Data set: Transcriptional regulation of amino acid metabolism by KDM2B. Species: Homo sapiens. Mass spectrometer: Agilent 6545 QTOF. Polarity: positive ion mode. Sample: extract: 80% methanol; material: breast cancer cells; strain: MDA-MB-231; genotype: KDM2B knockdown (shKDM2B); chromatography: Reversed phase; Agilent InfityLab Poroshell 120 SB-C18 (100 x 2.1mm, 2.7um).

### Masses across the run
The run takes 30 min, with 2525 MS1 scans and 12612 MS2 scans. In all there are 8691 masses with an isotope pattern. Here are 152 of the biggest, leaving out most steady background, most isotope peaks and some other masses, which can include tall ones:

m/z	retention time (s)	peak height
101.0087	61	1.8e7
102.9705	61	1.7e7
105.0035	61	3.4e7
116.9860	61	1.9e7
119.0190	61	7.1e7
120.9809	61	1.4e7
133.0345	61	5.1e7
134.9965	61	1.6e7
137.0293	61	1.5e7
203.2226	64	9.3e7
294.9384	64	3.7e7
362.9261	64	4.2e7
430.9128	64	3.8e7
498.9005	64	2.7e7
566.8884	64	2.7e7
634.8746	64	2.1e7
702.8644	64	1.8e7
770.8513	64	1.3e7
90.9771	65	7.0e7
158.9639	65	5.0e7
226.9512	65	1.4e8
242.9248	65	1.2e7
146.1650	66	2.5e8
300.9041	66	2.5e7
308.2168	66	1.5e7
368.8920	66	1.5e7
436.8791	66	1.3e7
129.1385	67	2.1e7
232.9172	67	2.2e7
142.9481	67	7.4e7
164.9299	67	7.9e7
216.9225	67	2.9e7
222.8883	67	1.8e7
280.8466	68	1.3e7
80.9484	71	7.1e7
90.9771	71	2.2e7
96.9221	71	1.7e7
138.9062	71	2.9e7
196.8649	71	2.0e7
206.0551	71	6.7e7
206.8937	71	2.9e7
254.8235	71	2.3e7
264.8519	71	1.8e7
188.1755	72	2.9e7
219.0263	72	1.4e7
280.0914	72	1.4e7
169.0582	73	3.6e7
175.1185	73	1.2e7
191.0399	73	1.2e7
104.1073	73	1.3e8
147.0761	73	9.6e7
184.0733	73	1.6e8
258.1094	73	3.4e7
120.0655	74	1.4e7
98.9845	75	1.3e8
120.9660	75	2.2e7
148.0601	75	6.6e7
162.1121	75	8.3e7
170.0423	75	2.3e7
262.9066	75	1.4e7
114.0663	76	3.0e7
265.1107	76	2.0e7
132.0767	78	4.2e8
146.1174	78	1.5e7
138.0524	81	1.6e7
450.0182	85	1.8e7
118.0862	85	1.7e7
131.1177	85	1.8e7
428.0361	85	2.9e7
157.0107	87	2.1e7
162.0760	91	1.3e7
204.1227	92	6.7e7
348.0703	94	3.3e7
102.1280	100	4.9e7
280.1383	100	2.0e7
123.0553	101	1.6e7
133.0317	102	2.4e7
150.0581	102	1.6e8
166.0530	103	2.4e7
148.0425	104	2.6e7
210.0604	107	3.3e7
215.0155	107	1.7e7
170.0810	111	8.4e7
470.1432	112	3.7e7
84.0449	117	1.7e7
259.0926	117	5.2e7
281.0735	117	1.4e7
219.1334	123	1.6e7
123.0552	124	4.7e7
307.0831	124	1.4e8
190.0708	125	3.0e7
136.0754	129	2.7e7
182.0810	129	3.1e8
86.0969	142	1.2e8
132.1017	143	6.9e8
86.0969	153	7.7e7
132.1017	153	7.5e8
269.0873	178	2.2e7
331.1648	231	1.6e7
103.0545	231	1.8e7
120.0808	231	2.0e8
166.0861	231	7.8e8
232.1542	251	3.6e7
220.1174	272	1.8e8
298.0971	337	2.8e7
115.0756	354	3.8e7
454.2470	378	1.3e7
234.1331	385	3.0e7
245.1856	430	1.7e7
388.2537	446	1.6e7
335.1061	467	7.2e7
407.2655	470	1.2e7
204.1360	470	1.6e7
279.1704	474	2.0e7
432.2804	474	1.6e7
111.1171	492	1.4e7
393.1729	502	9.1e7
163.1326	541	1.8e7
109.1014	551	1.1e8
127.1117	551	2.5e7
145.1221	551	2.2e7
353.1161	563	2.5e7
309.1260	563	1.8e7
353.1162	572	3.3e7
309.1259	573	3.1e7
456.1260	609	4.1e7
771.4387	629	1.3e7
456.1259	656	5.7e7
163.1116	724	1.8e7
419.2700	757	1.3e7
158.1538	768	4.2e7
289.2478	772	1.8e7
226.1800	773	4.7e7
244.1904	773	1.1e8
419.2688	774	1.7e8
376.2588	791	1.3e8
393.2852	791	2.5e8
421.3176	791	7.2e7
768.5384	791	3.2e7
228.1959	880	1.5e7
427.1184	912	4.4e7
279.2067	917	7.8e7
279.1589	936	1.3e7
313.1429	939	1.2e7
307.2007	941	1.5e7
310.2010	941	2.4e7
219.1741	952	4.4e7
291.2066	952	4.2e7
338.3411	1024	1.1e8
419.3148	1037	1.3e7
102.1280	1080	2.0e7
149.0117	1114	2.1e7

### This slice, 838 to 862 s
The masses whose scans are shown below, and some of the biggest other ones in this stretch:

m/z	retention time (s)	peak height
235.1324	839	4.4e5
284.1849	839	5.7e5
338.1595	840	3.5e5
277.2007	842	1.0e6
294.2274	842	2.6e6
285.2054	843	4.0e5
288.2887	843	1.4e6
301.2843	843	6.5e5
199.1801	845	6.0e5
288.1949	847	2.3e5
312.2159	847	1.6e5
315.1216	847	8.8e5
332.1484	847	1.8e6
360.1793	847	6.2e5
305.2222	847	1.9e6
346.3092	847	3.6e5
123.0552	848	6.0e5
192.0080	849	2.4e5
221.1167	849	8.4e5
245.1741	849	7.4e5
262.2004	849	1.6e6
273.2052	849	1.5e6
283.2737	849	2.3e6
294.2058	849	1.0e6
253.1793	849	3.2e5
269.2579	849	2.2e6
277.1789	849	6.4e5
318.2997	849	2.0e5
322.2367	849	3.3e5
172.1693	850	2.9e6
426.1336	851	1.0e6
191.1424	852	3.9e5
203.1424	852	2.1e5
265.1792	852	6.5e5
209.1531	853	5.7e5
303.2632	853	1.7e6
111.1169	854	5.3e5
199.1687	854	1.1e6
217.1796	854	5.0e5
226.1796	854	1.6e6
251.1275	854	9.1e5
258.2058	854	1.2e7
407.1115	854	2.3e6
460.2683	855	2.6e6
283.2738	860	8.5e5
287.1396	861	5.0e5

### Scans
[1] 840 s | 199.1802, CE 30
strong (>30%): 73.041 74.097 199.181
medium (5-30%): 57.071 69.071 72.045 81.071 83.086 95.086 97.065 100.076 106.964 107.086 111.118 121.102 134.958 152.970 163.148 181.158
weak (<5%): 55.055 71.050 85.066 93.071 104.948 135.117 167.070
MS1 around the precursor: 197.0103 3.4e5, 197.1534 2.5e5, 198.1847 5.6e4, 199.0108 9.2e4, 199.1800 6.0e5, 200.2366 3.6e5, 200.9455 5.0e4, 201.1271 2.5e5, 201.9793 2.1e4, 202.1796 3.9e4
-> Peaks explained: 100.076 C5H10NO+, 74.097 C4H12N+, 73.041 C2H5N2O+, 69.071 C5H9+. C11H23N2O+; most likely C11H22N2O as [M+H]+. No structure assigned. (p = 0.90).
Candidates for C11H22N2O [M+H]+, with the chance of each:
- 10% 3-cyclohexyl-1,1-diethylurea, CCN(CC)C(=O)NC1CCCCC1
- 90% none of these

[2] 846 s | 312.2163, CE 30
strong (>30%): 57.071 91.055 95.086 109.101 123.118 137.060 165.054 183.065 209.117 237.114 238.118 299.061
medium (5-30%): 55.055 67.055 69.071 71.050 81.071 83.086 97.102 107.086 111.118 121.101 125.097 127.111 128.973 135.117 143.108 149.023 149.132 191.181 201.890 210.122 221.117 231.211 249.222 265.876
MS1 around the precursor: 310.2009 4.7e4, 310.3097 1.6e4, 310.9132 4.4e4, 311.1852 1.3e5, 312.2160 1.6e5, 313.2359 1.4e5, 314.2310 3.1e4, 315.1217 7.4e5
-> C17H30NO4+; most likely C17H26O4 as [M+NH4]+. No structure assigned. (p = 0.95).
Candidates for C17H26O4 [M+NH4]+, with the chance of each:
- 10% ditert-butyl bicyclo[2.2.1]hept-1(6)-ene-2,3-dicarboxylate, CC(C)(C)OC(=O)C1C2=CCC(C2)C1C(=O)OC(C)(C)C
- 4% dibutan-2-yl bicyclo[2.2.1]hept-5-ene-2,3-dicarboxylate, CCC(C)OC(=O)C1C2C=CC(C2)C1C(=O)OC(C)CC
- 3% CC(C)COC(=O)C1C2C=CC(C2)C1C(=O)OCC(C)C
- 83% none of these

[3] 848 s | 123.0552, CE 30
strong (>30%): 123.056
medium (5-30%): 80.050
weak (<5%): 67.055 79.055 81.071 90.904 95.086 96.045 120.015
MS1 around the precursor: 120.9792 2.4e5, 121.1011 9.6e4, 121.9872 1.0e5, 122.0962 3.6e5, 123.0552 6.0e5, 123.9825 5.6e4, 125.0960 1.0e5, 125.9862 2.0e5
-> Losses from the precursor: HCN to 96.045, HNCO to 80.050. Fragment formulas: 96.045 C5H6NO+, 80.050 C5H6N+, 67.055 C5H7+. [M+H]+ of C6H6N2O, probably Nicotinamide, NC(=O)c1cccnc1. (p = 0.88). Likely class: Pyridines and derivatives.
Candidates for C6H6N2O [M+H]+, with the chance of each:
- 88% Nicotinamide, NC(=O)c1cccnc1
- 6% Isonicotinamide, NC(=O)c1ccncc1
- 6% none of these

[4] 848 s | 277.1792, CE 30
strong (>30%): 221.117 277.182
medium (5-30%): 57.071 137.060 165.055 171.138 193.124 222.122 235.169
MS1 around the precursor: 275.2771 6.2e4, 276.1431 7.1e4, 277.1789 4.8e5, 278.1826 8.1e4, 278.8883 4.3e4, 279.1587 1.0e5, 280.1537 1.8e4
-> Losses from the precursor: C4H8 to 221.117. C17H25O3+; most likely C17H24O3 as [M+H]+. No structure assigned. (p = 0.79)

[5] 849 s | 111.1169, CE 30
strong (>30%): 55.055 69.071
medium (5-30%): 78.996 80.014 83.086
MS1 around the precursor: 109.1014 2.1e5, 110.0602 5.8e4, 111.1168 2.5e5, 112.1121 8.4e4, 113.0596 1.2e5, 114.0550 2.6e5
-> The ion is C8H15+. (p = 1.00)

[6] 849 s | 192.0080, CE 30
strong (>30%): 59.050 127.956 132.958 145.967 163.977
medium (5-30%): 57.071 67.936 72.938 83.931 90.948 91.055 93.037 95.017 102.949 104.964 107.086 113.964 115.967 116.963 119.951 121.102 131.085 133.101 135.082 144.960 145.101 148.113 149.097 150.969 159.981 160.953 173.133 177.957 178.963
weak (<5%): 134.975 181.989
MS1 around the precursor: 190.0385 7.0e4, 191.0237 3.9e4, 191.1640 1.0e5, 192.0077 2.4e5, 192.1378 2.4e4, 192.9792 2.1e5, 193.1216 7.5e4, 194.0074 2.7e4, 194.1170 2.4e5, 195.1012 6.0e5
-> Likely inorganic or metal-containing ion. (p = 0.80)

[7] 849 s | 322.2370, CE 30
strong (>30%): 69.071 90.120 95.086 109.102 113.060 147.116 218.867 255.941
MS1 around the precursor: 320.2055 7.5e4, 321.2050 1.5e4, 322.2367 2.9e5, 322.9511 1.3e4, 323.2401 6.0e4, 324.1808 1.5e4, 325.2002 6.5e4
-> C19H32NO3+; most likely C19H28O3 as [M+NH4]+. No structure assigned. (p = 0.74).
Candidates for C19H28O3 [M+NH4]+, with the chance of each:
- 35% 4 hydroxytestosterone, CC12CCC(=O)C(O)=C1CCC1C2CCC2(C)C(O)CCC12
- 4% CC(C)(O)c1ccc2c(c1)C(O)CC1C(C)(O)CCCC21C
- 61% none of these

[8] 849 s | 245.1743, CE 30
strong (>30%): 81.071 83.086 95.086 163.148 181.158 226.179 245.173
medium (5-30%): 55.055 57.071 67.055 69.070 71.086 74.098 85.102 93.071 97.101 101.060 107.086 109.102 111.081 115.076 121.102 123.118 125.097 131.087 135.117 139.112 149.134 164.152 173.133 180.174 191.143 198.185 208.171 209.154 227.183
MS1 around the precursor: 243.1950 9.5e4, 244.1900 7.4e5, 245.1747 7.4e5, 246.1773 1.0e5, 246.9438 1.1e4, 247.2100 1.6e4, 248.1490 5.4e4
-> Tentatively Brassylic acid, O=C(O)CCCCCCCCCCCC(=O)O or a related isomer (C13H24O4, [M+H]+). (p = 0.58).
Candidates for C13H24O4 [M+H]+, with the chance of each:
- 48% Brassylic acid, O=C(O)CCCCCCCCCCCC(=O)O
- 52% none of these

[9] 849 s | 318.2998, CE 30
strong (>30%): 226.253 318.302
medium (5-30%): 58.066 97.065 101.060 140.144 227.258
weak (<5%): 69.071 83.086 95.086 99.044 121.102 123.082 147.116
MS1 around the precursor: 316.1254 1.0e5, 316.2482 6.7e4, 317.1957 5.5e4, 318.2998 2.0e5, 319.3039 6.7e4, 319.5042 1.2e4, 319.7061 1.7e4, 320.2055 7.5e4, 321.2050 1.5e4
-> Ion formula probably C18H40NO3+. This spectrum alone may not be enough to confirm it. (p = 0.83)

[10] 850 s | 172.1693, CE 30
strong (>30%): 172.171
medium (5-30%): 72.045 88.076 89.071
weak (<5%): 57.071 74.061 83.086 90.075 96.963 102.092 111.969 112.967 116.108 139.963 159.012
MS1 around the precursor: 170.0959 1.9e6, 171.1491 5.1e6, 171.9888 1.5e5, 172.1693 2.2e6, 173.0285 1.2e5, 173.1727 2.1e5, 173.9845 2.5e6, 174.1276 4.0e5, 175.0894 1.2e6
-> C10H22NO+; most likely C10H21NO as [M+H]+. No structure assigned.

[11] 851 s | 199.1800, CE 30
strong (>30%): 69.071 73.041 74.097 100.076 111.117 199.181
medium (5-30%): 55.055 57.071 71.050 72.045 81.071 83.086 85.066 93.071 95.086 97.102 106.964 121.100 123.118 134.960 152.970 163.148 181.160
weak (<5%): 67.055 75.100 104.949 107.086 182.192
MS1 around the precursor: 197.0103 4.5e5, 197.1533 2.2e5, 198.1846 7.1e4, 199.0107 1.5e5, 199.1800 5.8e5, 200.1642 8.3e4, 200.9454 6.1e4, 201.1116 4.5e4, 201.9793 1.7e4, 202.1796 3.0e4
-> C11H23N2O+; most likely C11H22N2O as [M+H]+. No structure assigned. (p = 0.93). Likely class: Organic carbonic acids and derivatives.
Candidates for C11H22N2O [M+H]+, with the chance of each:
- 16% 3-cyclohexyl-1,1-diethylurea, CCN(CC)C(=O)NC1CCCCC1
- 84% none of these

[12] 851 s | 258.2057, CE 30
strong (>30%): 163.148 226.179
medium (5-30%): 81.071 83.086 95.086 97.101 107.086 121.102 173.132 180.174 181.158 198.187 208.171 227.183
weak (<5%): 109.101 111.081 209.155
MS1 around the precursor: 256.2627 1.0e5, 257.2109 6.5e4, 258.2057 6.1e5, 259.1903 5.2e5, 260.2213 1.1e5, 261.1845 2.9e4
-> C14H28NO3+; most likely C14H27NO3 as [M+H]+. No structure assigned.

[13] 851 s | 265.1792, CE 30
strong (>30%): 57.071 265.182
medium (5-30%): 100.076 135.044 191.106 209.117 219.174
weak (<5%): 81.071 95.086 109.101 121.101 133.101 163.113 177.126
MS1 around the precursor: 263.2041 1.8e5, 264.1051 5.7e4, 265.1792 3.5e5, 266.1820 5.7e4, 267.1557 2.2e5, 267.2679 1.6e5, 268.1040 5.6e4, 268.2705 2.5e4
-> Losses from the precursor: CH2O2 to 219.174, C4H8 to 209.117. C16H25O3+; most likely C16H24O3 as [M+H]+. No structure assigned. (p = 0.82)

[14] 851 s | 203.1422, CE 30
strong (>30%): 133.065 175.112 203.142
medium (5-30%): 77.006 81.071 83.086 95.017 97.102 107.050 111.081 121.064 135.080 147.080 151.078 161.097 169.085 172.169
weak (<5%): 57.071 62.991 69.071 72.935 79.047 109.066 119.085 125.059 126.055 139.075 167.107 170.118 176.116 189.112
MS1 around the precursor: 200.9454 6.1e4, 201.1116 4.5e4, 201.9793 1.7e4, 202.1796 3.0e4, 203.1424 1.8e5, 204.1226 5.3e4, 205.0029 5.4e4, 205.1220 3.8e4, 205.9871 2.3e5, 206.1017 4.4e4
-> Losses from the precursor: C2H4 to 175.112, C3H6 to 161.097, C4H8 to 147.080, C5H8 to 135.080. Small ions: 111.081 C7H11O+, 109.066 C7H9O+, 97.102 C7H13+, 83.086 C6H11+, 81.071 C6H9+. Formula: undetermined. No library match.

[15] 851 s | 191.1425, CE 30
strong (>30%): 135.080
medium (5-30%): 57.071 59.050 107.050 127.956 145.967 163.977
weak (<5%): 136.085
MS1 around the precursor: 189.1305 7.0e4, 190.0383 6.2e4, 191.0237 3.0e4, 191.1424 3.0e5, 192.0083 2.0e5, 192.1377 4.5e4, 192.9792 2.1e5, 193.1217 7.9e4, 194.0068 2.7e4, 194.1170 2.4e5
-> Losses from the precursor: C4H8 to 135.080. The ion is C13H19O+. Another ion of the same compound would help confirm this.

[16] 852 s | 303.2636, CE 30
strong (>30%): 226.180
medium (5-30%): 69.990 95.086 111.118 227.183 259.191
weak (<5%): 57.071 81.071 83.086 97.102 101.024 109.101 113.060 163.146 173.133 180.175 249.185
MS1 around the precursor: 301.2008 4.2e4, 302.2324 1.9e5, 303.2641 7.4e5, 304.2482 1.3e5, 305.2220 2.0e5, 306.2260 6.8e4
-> Small ions: 111.118 C8H15+, 95.086 C7H11+. Formula: undetermined. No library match.

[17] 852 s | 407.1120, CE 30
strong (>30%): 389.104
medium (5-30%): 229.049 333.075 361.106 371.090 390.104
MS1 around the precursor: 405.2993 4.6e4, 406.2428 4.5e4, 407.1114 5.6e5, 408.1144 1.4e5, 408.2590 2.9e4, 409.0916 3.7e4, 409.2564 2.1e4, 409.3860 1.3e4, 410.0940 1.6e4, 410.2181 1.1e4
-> C23H19O7+; most likely C23H18O7 as [M+H]+. No structure assigned. (p = 0.95). Likely class: Benzene and substituted derivatives.
Candidates for C23H18O7 [M+H]+, with the chance of each:
- 19% O=C(O)CCC(=O)c1ccc(Oc2ccc(Oc3ccc(C(=O)O)cc3)cc2)cc1 (in silico)
- 81% none of these

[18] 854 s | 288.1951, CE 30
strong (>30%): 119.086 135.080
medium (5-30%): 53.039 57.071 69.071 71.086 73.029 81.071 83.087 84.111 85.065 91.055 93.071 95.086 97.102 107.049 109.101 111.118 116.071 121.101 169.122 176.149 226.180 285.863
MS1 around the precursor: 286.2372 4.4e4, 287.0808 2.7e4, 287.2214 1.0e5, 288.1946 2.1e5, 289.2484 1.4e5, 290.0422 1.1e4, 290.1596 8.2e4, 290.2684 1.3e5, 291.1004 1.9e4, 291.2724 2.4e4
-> The ion is C18H26NO2+. (p = 1.00)

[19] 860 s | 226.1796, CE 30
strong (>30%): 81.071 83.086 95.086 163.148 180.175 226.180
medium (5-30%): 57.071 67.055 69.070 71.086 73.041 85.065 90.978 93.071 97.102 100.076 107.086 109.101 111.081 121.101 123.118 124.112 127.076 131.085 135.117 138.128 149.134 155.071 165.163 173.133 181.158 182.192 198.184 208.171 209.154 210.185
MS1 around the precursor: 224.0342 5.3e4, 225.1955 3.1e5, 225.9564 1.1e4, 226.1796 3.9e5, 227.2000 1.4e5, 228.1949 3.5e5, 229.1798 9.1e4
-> Losses from the precursor: H2O to 208.171, CO2 to 182.192, CH3NO to 181.158, CH2O2 to 180.175. Small ions: 163.148 C12H19+, 109.101 C8H13+, 97.102 C7H13+, 95.086 C7H11+, 83.086 C6H11+. Formula: undetermined. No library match.

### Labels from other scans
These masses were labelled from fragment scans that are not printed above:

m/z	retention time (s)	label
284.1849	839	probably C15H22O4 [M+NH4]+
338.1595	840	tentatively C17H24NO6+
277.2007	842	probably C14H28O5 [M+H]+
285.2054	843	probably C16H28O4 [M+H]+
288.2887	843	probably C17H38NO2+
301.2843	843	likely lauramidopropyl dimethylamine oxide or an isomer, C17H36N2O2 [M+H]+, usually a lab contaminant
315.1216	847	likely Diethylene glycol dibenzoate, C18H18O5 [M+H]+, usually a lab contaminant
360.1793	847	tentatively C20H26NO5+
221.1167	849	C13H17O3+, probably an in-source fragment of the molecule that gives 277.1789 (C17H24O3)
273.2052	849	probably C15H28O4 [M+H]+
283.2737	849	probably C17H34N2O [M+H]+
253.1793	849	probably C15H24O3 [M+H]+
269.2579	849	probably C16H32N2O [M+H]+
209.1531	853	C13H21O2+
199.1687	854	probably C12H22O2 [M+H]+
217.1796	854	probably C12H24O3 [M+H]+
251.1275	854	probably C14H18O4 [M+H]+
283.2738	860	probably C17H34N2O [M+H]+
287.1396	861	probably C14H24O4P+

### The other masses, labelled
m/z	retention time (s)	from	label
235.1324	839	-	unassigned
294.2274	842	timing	probably [M+NH4]+ of the molecule that gives 277.2007 (C14H28O5)
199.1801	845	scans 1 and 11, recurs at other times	probably C11H22N2O [M+H]+ (perhaps background, or a peak's tail)
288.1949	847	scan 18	C18H26NO2+
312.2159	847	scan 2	probably C17H26O4 [M+NH4]+
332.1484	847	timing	probably [M+NH4]+ of the molecule that gives 315.1216 (likely Diethylene glycol dibenzoate), usually a lab contaminant
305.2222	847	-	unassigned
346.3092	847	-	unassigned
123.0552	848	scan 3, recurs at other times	likely Nicotinamide, C6H6N2O [M+H]+ (perhaps background, or a peak's tail)
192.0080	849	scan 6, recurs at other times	probably an inorganic or metal-containing ion (perhaps background, or a peak's tail)
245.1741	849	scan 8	tentatively Brassylic acid or an isomer, C13H24O4 [M+H]+, usually a lab contaminant
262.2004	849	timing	probably [M+NH4]+ of the molecule that gives 245.1741 (tentatively Brassylic acid or an isomer), usually a lab contaminant
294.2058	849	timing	probably [M+NH4]+ of the molecule that gives 277.1789 (C17H24O3)
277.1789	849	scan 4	probably C17H24O3 [M+H]+
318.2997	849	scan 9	tentatively C18H40NO3+
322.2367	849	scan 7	probably C19H28O3 [M+NH4]+
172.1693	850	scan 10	probably C10H21NO [M+H]+
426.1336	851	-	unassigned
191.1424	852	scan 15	probably C13H19O+
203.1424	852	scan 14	unassigned
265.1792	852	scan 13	probably C16H24O3 [M+H]+
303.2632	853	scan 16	unassigned
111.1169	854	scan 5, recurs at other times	C8H15+ (perhaps background, or a peak's tail)
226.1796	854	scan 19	unassigned
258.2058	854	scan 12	probably C14H27NO3 [M+H]+
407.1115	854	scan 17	probably C23H18O7 [M+H]+
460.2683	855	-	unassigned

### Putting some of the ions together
- At 842 s, 2 masses probably come from one molecule, C14H28O5: 277.2007 [M+H]+ and 294.2274 [M+NH4]+.
- At 847 s, 2 masses probably come from one molecule, likely Diethylene glycol dibenzoate (C18H18O5), usually a lab contaminant: 315.1216 [M+H]+ and 332.1484 [M+NH4]+.
- At 849 s, 2 masses probably come from one molecule, tentatively Brassylic acid or an isomer (C13H24O4), usually a lab contaminant: 245.1741 [M+H]+ and 262.2004 [M+NH4]+.
- At 849 s, 3 masses probably come from one molecule, C17H24O3: 277.1789 [M+H]+, 294.2058 [M+NH4]+ and 221.1167 fragment.